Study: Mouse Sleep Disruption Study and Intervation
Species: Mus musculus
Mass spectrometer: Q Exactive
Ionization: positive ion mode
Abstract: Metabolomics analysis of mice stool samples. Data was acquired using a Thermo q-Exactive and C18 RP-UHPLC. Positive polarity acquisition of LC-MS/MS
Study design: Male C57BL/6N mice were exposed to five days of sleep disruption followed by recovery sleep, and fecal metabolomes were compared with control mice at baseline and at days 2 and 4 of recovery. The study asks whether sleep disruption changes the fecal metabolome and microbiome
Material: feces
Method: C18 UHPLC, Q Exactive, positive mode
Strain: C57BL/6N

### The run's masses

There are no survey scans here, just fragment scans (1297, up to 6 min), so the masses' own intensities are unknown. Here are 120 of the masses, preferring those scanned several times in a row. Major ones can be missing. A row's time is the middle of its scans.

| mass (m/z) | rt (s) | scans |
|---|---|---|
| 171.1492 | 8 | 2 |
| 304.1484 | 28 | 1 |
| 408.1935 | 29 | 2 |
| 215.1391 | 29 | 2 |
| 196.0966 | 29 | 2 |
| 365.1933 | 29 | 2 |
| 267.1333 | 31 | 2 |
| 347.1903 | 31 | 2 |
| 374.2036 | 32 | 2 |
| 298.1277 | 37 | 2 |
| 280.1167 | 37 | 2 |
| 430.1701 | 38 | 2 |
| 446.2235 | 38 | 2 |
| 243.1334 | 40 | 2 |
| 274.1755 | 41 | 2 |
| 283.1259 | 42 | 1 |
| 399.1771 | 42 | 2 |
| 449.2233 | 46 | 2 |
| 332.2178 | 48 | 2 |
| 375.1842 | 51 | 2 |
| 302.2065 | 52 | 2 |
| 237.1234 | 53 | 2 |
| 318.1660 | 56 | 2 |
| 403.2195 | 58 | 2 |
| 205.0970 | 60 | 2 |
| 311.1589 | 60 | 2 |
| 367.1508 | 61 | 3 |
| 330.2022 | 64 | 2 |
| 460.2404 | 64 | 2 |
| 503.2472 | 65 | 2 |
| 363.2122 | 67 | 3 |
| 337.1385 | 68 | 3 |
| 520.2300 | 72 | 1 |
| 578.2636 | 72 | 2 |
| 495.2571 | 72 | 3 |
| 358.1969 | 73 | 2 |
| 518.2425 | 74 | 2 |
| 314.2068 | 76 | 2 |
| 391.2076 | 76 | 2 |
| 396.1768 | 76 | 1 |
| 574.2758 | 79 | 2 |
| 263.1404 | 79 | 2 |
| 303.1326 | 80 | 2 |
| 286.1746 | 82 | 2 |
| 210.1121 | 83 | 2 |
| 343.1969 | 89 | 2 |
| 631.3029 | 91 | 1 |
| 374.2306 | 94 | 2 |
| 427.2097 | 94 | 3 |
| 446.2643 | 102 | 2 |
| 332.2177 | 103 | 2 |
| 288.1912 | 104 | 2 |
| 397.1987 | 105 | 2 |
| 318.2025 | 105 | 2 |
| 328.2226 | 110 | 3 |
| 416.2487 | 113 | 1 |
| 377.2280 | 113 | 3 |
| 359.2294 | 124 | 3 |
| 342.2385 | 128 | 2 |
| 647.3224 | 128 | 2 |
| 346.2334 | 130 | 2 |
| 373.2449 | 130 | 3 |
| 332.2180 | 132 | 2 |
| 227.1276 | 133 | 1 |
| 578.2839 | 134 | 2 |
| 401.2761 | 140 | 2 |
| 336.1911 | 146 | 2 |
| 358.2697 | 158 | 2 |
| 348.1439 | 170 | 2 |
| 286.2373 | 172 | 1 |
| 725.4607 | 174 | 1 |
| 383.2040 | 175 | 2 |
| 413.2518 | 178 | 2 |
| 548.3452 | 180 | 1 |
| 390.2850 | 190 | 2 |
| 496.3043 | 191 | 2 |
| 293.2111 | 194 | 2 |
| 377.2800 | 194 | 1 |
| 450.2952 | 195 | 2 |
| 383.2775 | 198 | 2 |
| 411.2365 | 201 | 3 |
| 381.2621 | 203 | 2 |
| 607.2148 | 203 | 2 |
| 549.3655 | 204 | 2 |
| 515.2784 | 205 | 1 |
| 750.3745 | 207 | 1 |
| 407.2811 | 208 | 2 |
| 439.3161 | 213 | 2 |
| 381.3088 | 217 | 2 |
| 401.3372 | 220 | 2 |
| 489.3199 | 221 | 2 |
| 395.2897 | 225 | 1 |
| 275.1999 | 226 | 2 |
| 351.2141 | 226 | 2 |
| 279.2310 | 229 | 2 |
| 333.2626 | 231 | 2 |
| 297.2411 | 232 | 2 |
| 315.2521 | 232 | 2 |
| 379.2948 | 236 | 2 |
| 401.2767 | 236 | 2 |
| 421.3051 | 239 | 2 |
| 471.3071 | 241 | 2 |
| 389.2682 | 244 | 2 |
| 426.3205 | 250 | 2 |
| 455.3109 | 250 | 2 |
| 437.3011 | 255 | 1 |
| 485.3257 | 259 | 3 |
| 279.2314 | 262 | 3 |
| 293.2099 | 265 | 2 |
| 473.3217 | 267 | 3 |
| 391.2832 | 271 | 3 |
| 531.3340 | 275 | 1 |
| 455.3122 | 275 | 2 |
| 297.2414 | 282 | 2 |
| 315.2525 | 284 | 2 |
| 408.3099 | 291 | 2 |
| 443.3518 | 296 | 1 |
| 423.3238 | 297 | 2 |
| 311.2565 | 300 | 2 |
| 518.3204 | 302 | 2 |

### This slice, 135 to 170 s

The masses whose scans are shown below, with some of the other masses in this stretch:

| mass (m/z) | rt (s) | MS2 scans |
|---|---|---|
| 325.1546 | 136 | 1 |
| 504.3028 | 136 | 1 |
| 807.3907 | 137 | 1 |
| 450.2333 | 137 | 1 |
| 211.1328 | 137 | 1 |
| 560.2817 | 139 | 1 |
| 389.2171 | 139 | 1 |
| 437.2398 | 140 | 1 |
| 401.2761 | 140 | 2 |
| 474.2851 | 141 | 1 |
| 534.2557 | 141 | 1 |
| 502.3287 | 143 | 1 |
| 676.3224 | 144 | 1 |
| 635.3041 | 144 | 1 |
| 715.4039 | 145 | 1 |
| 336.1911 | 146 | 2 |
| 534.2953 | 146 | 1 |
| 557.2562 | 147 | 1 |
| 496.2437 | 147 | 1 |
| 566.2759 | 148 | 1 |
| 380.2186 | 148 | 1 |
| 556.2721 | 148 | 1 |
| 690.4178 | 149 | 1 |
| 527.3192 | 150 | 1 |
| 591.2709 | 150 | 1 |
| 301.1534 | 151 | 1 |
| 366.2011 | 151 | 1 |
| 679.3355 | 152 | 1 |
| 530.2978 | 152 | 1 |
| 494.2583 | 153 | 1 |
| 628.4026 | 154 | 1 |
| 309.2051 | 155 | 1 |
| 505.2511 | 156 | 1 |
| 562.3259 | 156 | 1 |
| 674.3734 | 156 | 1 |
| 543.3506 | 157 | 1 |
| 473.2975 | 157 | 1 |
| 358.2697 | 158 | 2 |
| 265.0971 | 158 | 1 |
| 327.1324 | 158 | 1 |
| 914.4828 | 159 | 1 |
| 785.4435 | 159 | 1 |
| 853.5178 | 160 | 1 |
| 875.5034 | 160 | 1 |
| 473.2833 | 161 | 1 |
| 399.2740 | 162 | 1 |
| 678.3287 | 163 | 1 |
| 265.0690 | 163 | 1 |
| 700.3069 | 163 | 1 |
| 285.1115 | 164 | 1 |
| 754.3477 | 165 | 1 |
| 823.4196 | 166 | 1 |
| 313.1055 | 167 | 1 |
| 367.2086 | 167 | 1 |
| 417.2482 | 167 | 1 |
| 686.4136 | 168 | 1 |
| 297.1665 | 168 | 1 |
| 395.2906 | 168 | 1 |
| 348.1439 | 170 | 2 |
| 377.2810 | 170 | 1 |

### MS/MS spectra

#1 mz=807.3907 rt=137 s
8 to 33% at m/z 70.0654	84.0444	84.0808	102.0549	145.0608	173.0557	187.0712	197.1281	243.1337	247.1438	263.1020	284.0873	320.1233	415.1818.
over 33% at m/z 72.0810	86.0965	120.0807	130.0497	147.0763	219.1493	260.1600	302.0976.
Ion C36H55N8O13+, likely [M+H]+ of C36H54N8O13; structure open.
Peak assignments: 263.1020 = C13H15N2O4+; 247.1438 = C14H19N2O2+; 219.1493 = C13H19N2O+; 197.1281 = C10H17N2O2+; 187.0712 = C7H11N2O4+; 173.0557 = C6H9N2O4+; 147.0763 = C5H11N2O3+; 145.0608 = C5H9N2O3+; 130.0497 = C5H8NO3+; 102.0549 = C4H8NO2+; 86.0965 = C5H12N+; 84.0808 = C5H10N+; 84.0444 = C4H6NO+; 72.0810 = C4H10N+; 70.0654 = C4H8N+

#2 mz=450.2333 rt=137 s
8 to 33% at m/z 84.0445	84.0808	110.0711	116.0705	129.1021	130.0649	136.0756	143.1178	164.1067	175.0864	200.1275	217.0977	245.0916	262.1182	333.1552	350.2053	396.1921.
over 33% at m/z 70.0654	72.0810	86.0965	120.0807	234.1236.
Ion C21H32N5O6+, likely [M+H]+ of C21H31N5O6; structure open. Likely class: Polypeptides.
Peak assignments: 333.1552 = C16H21N4O4+ (loss of C5H11NO2); 262.1182 = C13H16N3O3+ (loss of C8H16N2O3); 245.0916 = C13H13N2O3+; 234.1236 = C12H16N3O2+; 217.0977 = C12H13N2O2+; 200.1275 = C10H18NO3+; 175.0864 = C10H11N2O+; 164.1067 = C10H14NO+; 143.1178 = C7H15N2O+; 136.0756 = C8H10NO+; 130.0649 = C9H8N+; 116.0705 = C5H10NO2+; 110.0711 = C5H8N3+; 86.0965 = C5H12N+; 84.0808 = C5H10N+; 84.0445 = C4H6NO+; 72.0810 = C4H10N+; 70.0654 = C4H8N+
Ranked candidates for C21H31N5O6 [M+H]+: CC(NC(=O)C(Cc1ccccc1)NC(=O)C(N)CC(N)=O)C(=O)NC(C(=O)O)C(C)C (in silico), p=0.18; not listed, p=0.82

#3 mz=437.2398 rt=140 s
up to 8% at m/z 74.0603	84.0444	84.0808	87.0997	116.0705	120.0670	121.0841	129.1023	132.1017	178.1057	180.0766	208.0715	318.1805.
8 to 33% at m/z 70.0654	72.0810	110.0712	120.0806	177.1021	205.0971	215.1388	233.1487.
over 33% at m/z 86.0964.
Ion C21H33N4O6+, likely [M+H]+ of C21H32N4O6; structure open. Likely class: Polypeptides.
Peak assignments: 233.1487 = C10H21N2O4+; 215.1388 = C10H19N2O3+; 205.0971 = C11H13N2O2+; 177.1021 = C10H13N2O+; 116.0705 = C5H10NO2+; 110.0712 = C5H8N3+; 86.0964 = C5H12N+; 84.0808 = C5H10N+; 72.0810 = C4H10N+; 70.0654 = C4H8N+

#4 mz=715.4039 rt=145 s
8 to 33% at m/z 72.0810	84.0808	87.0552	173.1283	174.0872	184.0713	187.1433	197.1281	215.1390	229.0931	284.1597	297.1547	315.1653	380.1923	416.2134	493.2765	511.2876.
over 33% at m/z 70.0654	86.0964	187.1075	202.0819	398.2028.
Low-mass fragments fit 87.0552 C3H7N2O+, 86.0964 C5H12N+, 84.0808 C5H10N+, 72.0810 C4H10N+, 70.0654 C4H8N+. Formula: undetermined. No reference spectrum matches.

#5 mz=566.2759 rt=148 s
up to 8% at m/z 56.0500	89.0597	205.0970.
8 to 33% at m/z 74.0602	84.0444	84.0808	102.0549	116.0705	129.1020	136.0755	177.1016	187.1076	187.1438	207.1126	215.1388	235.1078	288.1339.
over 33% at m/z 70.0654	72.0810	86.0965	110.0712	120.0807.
Low-mass fragments fit 116.0705 C5H10NO2+, 102.0549 C4H8NO2+, 89.0597 C4H9O2+, 86.0965 C5H12N+, 84.0808 C5H10N+, 84.0444 C4H6NO+, 74.0602 C3H8NO+, 72.0810 C4H10N+, 70.0654 C4H8N+, 56.0500 C3H6N+. Formula: undetermined. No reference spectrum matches.

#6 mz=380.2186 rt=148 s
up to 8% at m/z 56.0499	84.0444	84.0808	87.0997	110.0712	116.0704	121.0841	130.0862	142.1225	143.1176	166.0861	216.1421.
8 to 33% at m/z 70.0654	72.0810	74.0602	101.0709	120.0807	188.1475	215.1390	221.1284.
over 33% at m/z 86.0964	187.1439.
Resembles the [M+H]+ spectrum of H-Thr-Phe-OH (CC(O)C(N)C(=O)NC(Cc1ccccc1)C(=O)O, m/z 267.1339); the precursor differs by +C6H11NO. Formula C19H29N3O5, [M+H]+. The link is tentative.
Peak assignments: 221.1284 = C12H17N2O2+ (loss of C7H13NO3); 215.1390 = C10H19N2O3+ (loss of C9H11NO2); 187.1439 = C9H19N2O2+ (loss of C10H11NO3); 166.0861 = C9H12NO2+; 130.0862 = C6H12NO2+; 116.0704 = C5H10NO2+; 110.0712 = C5H8N3+; 101.0709 = C4H9N2O+; 86.0964 = C5H12N+; 84.0808 = C5H10N+; 84.0444 = C4H6NO+; 74.0602 = C3H8NO+; 72.0810 = C4H10N+; 70.0654 = C4H8N+; 56.0499 = C3H6N+

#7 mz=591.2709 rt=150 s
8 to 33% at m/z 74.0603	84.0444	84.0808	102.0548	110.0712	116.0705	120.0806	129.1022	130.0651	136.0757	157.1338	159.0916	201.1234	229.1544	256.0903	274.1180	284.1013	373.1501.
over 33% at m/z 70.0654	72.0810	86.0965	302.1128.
Low-mass fragments fit 159.0916 C10H11N2+, 157.1338 C8H17N2O+, 130.0651 C9H8N+, 116.0705 C5H10NO2+, 102.0548 C4H8NO2+, 86.0965 C5H12N+, 84.0808 C5H10N+, 84.0444 C4H6NO+, 74.0603 C3H8NO+, 72.0810 C4H10N+, 70.0654 C4H8N+. Formula: undetermined. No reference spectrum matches.

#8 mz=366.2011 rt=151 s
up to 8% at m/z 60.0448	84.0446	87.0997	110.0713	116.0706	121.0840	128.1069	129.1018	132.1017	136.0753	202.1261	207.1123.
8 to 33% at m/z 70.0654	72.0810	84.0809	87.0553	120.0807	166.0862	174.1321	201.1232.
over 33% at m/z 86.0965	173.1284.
Level 3: related to the [M+H]+ ion of H-Leu-Phe-OH, CC(C)CC(N)C(=O)NC(Cc1ccccc1)C(=O)O, with +C3H5NO2 (+87.0320 Da). That gives C18H27N3O5 ([M+H]+). The link is tentative.
Peak assignments: 207.1123 = C11H15N2O2+ (loss of C7H13NO3); 201.1232 = C9H17N2O3+ (loss of C9H11NO2); 173.1284 = C8H17N2O2+ (loss of C10H11NO3); 166.0862 = C9H12NO2+; 136.0753 = C8H10NO+; 132.1017 = C6H14NO2+; 116.0706 = C5H10NO2+; 110.0713 = C5H8N3+; 86.0965 = C5H12N+; 84.0809 = C5H10N+; 84.0446 = C4H6NO+; 72.0810 = C4H10N+; 70.0654 = C4H8N+; 60.0448 = C2H6NO+

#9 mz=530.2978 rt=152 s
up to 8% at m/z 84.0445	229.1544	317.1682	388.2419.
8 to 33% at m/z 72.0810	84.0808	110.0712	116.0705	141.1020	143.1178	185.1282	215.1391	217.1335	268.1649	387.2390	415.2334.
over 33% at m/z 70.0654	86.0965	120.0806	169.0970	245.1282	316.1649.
Ion C27H40N5O6+, likely [M+H]+ of C27H39N5O6; structure open. Likely class: Polypeptides.
Peak assignments: 415.2334 = C22H31N4O4+ (loss of C5H9NO2); 387.2390 = C21H31N4O3+ (loss of C6H9NO3); 316.1649 = C17H22N3O3+; 268.1649 = C13H22N3O3+; 245.1282 = C14H17N2O2+; 229.1544 = C11H21N2O3+; 217.1335 = C13H17N2O+; 215.1391 = C10H19N2O3+; 185.1282 = C9H17N2O2+; 169.0970 = C8H13N2O2+; 143.1178 = C7H15N2O+; 141.1020 = C7H13N2O+; 116.0705 = C5H10NO2+; 110.0712 = C5H8N3+; 86.0965 = C5H12N+; 84.0808 = C5H10N+; 84.0445 = C4H6NO+; 72.0810 = C4H10N+; 70.0654 = C4H8N+
Ranked candidates for C27H39N5O6 [M+H]+: CC(NC(=O)C1CCCN1C(=O)C(N)Cc1ccccc1)C(=O)NC(C(=O)N1CCCC1C(=O)O)C(C)C (in silico), p=0.13; not listed, p=0.87

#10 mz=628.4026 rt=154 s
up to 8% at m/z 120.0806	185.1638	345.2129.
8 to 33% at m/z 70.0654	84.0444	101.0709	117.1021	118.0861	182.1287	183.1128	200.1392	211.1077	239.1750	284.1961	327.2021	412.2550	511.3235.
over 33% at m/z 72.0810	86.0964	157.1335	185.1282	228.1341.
Ion C29H54N7O8+, likely [M+H]+ of C29H53N7O8; structure open. Likely class: Carboxylic acids and derivatives.
Peak assignments: 412.2550 = C19H34N5O5+; 345.2129 = C15H29N4O5+; 284.1961 = C14H26N3O3+; 239.1750 = C13H23N2O2+; 228.1341 = C10H18N3O3+; 211.1077 = C10H15N2O3+; 200.1392 = C9H18N3O2+; 185.1638 = C10H21N2O+; 185.1282 = C9H17N2O2+; 183.1128 = C9H15N2O2+; 182.1287 = C9H16N3O+; 157.1335 = C8H17N2O+; 118.0861 = C5H12NO2+; 117.1021 = C5H13N2O+; 101.0709 = C4H9N2O+; 86.0964 = C5H12N+; 84.0444 = C4H6NO+; 72.0810 = C4H10N+; 70.0654 = C4H8N+

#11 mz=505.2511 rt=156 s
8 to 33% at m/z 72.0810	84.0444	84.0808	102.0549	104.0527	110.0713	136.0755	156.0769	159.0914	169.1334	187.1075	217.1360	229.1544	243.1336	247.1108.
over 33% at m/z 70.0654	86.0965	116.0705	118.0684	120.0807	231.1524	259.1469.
Ion C22H41N4O5S2+, likely [M+H]+ of C22H40N4O5S2; structure open. Likely class: Carboxylic acids and derivatives.
Peak assignments: 243.1336 = C11H19N2O4+; 231.1524 = C11H23N2OS+; 229.1544 = C11H21N2O3+; 217.1360 = C10H21N2OS+; 187.1075 = C8H15N2O3+; 169.1334 = C9H17N2O+; 159.0914 = C10H11N2+; 156.0769 = C6H10N3O2+; 136.0755 = C8H10NO+; 118.0684 = C5H12NS+; 116.0705 = C5H10NO2+; 110.0713 = C5H8N3+; 104.0527 = C4H10NS+; 102.0549 = C4H8NO2+; 86.0965 = C5H12N+; 84.0808 = C5H10N+; 84.0444 = C4H6NO+; 72.0810 = C4H10N+; 70.0654 = C4H8N+

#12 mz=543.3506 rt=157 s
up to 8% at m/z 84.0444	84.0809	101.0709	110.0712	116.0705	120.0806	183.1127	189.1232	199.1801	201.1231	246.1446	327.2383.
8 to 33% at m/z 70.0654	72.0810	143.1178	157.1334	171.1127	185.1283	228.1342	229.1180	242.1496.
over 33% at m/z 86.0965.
Ion C25H47N6O7+, likely [M+H]+ of C25H46N6O7; structure open.
Peak assignments: 327.2383 = C16H31N4O3+; 246.1446 = C10H20N3O4+; 242.1496 = C11H20N3O3+; 228.1342 = C10H18N3O3+; 201.1231 = C9H17N2O3+; 199.1801 = C11H23N2O+; 189.1232 = C8H17N2O3+; 185.1283 = C9H17N2O2+; 183.1127 = C9H15N2O2+; 171.1127 = C8H15N2O2+; 157.1334 = C8H17N2O+; 143.1178 = C7H15N2O+; 116.0705 = C5H10NO2+; 110.0712 = C5H8N3+; 101.0709 = C4H9N2O+; 86.0965 = C5H12N+; 84.0809 = C5H10N+; 84.0444 = C4H6NO+; 72.0810 = C4H10N+; 70.0654 = C4H8N+

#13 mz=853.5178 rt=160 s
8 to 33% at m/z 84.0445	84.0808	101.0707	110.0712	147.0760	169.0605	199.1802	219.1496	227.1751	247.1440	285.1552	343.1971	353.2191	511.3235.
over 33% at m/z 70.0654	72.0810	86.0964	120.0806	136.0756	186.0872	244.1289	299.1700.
Low-mass fragments fit 169.0605 C7H9N2O3+, 147.0760 C5H11N2O3+, 101.0707 C4H9N2O+, 86.0964 C5H12N+, 84.0808 C5H10N+, 84.0445 C4H6NO+, 72.0810 C4H10N+, 70.0654 C4H8N+. Formula: undetermined. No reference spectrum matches.

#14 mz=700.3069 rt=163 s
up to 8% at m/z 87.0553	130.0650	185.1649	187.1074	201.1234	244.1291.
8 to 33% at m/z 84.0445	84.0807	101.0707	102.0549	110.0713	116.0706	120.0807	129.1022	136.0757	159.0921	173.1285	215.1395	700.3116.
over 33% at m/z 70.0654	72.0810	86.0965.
Low-mass fragments fit 130.0650 C9H8N+, 116.0706 C5H10NO2+, 102.0549 C4H8NO2+, 101.0707 C4H9N2O+, 87.0553 C3H7N2O+, 86.0965 C5H12N+, 84.0807 C5H10N+, 84.0445 C4H6NO+, 72.0810 C4H10N+, 70.0654 C4H8N+. Formula: undetermined. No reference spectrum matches.

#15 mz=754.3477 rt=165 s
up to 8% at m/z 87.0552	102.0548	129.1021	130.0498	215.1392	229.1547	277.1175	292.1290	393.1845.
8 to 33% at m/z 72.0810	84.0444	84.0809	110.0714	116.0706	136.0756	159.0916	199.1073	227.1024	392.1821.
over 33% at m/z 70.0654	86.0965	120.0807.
Low-mass fragments fit 159.0916 C10H11N2+, 130.0498 C5H8NO3+, 116.0706 C5H10NO2+, 102.0548 C4H8NO2+, 87.0552 C3H7N2O+, 86.0965 C5H12N+, 84.0809 C5H10N+, 84.0444 C4H6NO+, 72.0810 C4H10N+, 70.0654 C4H8N+. Formula: undetermined. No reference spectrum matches.

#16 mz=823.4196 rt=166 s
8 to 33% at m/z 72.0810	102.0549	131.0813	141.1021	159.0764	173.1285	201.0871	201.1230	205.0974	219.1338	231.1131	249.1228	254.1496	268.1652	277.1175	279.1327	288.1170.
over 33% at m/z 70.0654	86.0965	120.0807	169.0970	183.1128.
Ion C37H59N8O13+, likely [M+H]+ of C37H58N8O13; structure open.
Peak assignments: 277.1175 = C14H17N2O4+; 268.1652 = C13H22N3O3+; 254.1496 = C12H20N3O3+; 249.1228 = C13H17N2O3+; 231.1131 = C13H15N2O2+; 205.0974 = C11H13N2O2+; 201.1230 = C9H17N2O3+; 183.1128 = C9H15N2O2+; 173.1285 = C8H17N2O2+; 169.0970 = C8H13N2O2+; 159.0764 = C6H11N2O3+; 141.1021 = C7H13N2O+; 131.0813 = C5H11N2O2+; 102.0549 = C4H8NO2+; 86.0965 = C5H12N+; 72.0810 = C4H10N+; 70.0654 = C4H8N+

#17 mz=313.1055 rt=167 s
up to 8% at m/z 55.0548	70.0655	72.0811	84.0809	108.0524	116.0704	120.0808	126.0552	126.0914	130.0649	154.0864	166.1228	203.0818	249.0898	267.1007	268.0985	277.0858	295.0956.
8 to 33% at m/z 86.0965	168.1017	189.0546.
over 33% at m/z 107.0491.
Low-mass fragments fit 86.0965 C5H12N+, 84.0809 C5H10N+, 72.0811 C4H10N+, 70.0655 C4H8N+. Candidate ion formulas, none certain: C13H18ClN4O3+, score 0.16. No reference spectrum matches.

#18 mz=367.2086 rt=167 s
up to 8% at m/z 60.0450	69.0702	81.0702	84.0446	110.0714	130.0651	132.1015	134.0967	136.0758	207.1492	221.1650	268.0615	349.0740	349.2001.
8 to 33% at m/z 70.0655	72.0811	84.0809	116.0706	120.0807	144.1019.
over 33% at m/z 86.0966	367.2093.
Low-mass fragments fit 134.0967 C9H12N+, 130.0651 C9H8N+, 116.0706 C5H10NO2+, 86.0966 C5H12N+, 84.0809 C5H10N+, 84.0446 C4H6NO+, 81.0702 C6H9+, 72.0811 C4H10N+, 70.0655 C4H8N+, 69.0702 C5H9+, 60.0450 C2H6NO+. Formula: undetermined. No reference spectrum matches.

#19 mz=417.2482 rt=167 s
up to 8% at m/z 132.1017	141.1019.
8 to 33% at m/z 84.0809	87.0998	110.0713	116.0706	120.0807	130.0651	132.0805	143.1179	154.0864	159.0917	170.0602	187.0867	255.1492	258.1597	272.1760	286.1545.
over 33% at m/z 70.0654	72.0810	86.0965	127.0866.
Tentatively CC(C)CC(NC(=O)C(N)C(C)C)C(=O)NC(Cc1c[nH]c2ccccc12)C(=O)O or a related isomer (C22H32N4O4, [M+H]+). Likely class: Polypeptides.
Peak assignments: 286.1545 = C16H20N3O2+ (loss of C6H13NO2); 272.1760 = C16H22N3O+ (loss of C6H11NO3); 258.1597 = C15H20N3O+ (loss of C7H13NO3); 255.1492 = C16H19N2O+ (loss of C6H14N2O3); 187.0867 = C11H11N2O+; 170.0602 = C11H8NO+; 159.0917 = C10H11N2+; 154.0864 = C8H12NO2+; 143.1179 = C7H15N2O+; 141.1019 = C7H13N2O+; 132.1017 = C6H14NO2+; 132.0805 = C9H10N+; 130.0651 = C9H8N+; 127.0866 = C6H11N2O+; 116.0706 = C5H10NO2+; 110.0713 = C5H8N3+; 86.0965 = C5H12N+; 84.0809 = C5H10N+; 72.0810 = C4H10N+; 70.0654 = C4H8N+
Ranked candidates for C22H32N4O4 [M+H]+: CC(C)CC(NC(=O)C(N)C(C)C)C(=O)NC(Cc1c[nH]c2ccccc12)C(=O)O, p=0.13; CCC(C)C(NC(=O)C(N)C(C)C)C(=O)NC(Cc1c[nH]c2ccccc12)C(=O)O, p=0.05; not listed, p=0.82

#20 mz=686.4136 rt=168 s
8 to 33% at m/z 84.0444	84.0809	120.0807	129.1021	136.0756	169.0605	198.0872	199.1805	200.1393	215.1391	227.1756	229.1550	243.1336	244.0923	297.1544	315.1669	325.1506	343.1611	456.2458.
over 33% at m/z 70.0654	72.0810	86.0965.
Low-mass fragments fit 169.0605 C7H9N2O3+, 86.0965 C5H12N+, 84.0809 C5H10N+, 84.0444 C4H6NO+, 72.0810 C4H10N+, 70.0654 C4H8N+. Formula: undetermined. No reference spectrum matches.

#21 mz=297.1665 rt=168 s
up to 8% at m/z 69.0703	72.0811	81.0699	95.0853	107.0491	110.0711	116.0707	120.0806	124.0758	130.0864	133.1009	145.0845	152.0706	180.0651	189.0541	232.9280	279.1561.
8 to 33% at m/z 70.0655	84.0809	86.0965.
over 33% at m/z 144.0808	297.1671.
Precursor loses H2O to 279.1561. Low-mass fragments fit 116.0707 C5H10NO2+, 86.0965 C5H12N+, 84.0809 C5H10N+, 81.0699 C6H9+, 72.0811 C4H10N+, 70.0655 C4H8N+, 69.0703 C5H9+. Formula: undetermined. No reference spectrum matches.

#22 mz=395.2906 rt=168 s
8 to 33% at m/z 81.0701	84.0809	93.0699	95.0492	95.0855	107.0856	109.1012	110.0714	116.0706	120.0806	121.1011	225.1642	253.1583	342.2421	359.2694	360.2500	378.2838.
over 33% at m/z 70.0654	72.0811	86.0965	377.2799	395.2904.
Ion C22H39N2O4+, likely [M+H]+ of C22H38N2O4; structure open.
Peak assignments: 395.2904 = C22H39N2O4+ (precursor); 377.2799 = C22H37N2O3+ (loss of H2O); 359.2694 = C22H35N2O2+ (loss of 2 H2O); 342.2421 = C22H32NO2+ (loss of 2 H2O + NH3); 121.1011 = C9H13+; 116.0706 = C5H10NO2+; 109.1012 = C8H13+; 107.0856 = C8H11+; 95.0855 = C7H11+; 95.0492 = C6H7O+; 93.0699 = C7H9+; 86.0965 = C5H12N+; 84.0809 = C5H10N+; 81.0701 = C6H9+; 72.0811 = C4H10N+; 70.0654 = C4H8N+

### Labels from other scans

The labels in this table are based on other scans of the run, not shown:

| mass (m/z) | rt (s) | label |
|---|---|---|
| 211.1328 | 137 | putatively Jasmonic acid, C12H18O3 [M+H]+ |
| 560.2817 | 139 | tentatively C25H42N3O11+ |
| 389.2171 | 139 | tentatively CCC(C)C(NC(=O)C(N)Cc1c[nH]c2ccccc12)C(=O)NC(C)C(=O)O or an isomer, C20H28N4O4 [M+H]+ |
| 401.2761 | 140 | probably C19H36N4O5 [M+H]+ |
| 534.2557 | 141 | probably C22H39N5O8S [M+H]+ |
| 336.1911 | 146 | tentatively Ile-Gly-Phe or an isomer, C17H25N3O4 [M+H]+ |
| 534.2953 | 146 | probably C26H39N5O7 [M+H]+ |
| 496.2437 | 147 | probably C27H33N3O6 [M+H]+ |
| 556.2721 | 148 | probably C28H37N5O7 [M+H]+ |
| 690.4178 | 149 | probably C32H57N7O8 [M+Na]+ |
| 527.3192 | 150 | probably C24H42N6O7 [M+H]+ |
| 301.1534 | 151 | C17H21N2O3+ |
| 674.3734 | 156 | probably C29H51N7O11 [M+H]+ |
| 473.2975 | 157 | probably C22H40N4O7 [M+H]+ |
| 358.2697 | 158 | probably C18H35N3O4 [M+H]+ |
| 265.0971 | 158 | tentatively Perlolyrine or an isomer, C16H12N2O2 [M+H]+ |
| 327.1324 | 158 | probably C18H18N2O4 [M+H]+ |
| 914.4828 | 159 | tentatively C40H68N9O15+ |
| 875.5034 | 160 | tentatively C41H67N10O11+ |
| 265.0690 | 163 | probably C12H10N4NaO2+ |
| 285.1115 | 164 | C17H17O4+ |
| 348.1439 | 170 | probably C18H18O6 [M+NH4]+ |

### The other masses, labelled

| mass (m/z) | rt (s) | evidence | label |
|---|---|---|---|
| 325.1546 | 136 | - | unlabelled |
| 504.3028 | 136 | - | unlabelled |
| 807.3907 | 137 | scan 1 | probably C36H54N8O13 [M+H]+ |
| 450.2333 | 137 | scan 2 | probably C21H31N5O6 [M+H]+ |
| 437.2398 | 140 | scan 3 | probably C21H32N4O6 [M+H]+ |
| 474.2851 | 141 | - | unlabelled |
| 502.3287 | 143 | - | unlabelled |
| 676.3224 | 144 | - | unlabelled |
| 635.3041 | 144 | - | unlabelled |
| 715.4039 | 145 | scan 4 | unlabelled |
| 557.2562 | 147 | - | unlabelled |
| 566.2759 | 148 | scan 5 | unlabelled |
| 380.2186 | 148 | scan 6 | probably C19H29N3O5 [M+H]+ |
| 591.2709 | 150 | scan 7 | unlabelled |
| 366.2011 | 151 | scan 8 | probably C18H27N3O5 [M+H]+ |
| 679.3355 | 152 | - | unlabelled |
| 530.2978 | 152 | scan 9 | probably C27H39N5O6 [M+H]+ |
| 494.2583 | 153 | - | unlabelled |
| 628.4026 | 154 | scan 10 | probably C29H53N7O8 [M+H]+ |
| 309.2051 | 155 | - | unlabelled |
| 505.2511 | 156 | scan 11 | probably C22H40N4O5S2 [M+H]+ |
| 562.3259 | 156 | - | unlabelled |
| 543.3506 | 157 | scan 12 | probably C25H46N6O7 [M+H]+ |
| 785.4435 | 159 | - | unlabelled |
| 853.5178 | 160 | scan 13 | unlabelled |
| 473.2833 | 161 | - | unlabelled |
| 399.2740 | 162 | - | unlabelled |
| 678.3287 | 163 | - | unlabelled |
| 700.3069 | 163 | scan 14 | unlabelled |
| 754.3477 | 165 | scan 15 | unlabelled |
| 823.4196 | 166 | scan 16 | probably C37H58N8O13 [M+H]+ |
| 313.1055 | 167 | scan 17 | unlabelled |
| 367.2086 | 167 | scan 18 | unlabelled |
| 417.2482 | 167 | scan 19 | tentatively CC(C)CC(NC(=O)C(N)C(C)C)C(=O)NC(Cc1c[nH]c2ccccc12)C(=O)O or an isomer, C22H32N4O4 [M+H]+ |
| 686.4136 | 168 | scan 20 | unlabelled |
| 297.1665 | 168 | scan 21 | unlabelled |
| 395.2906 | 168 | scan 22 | probably C22H38N2O4 [M+H]+ |
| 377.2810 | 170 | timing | probably [M+H-H2O]+ of the molecule that gives 395.2906 (C22H38N2O4) |

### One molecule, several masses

- At 168 s, 2 masses probably come from one molecule, C22H38N2O4: 395.2906 [M+H]+ and 377.2810 [M+H-H2O]+.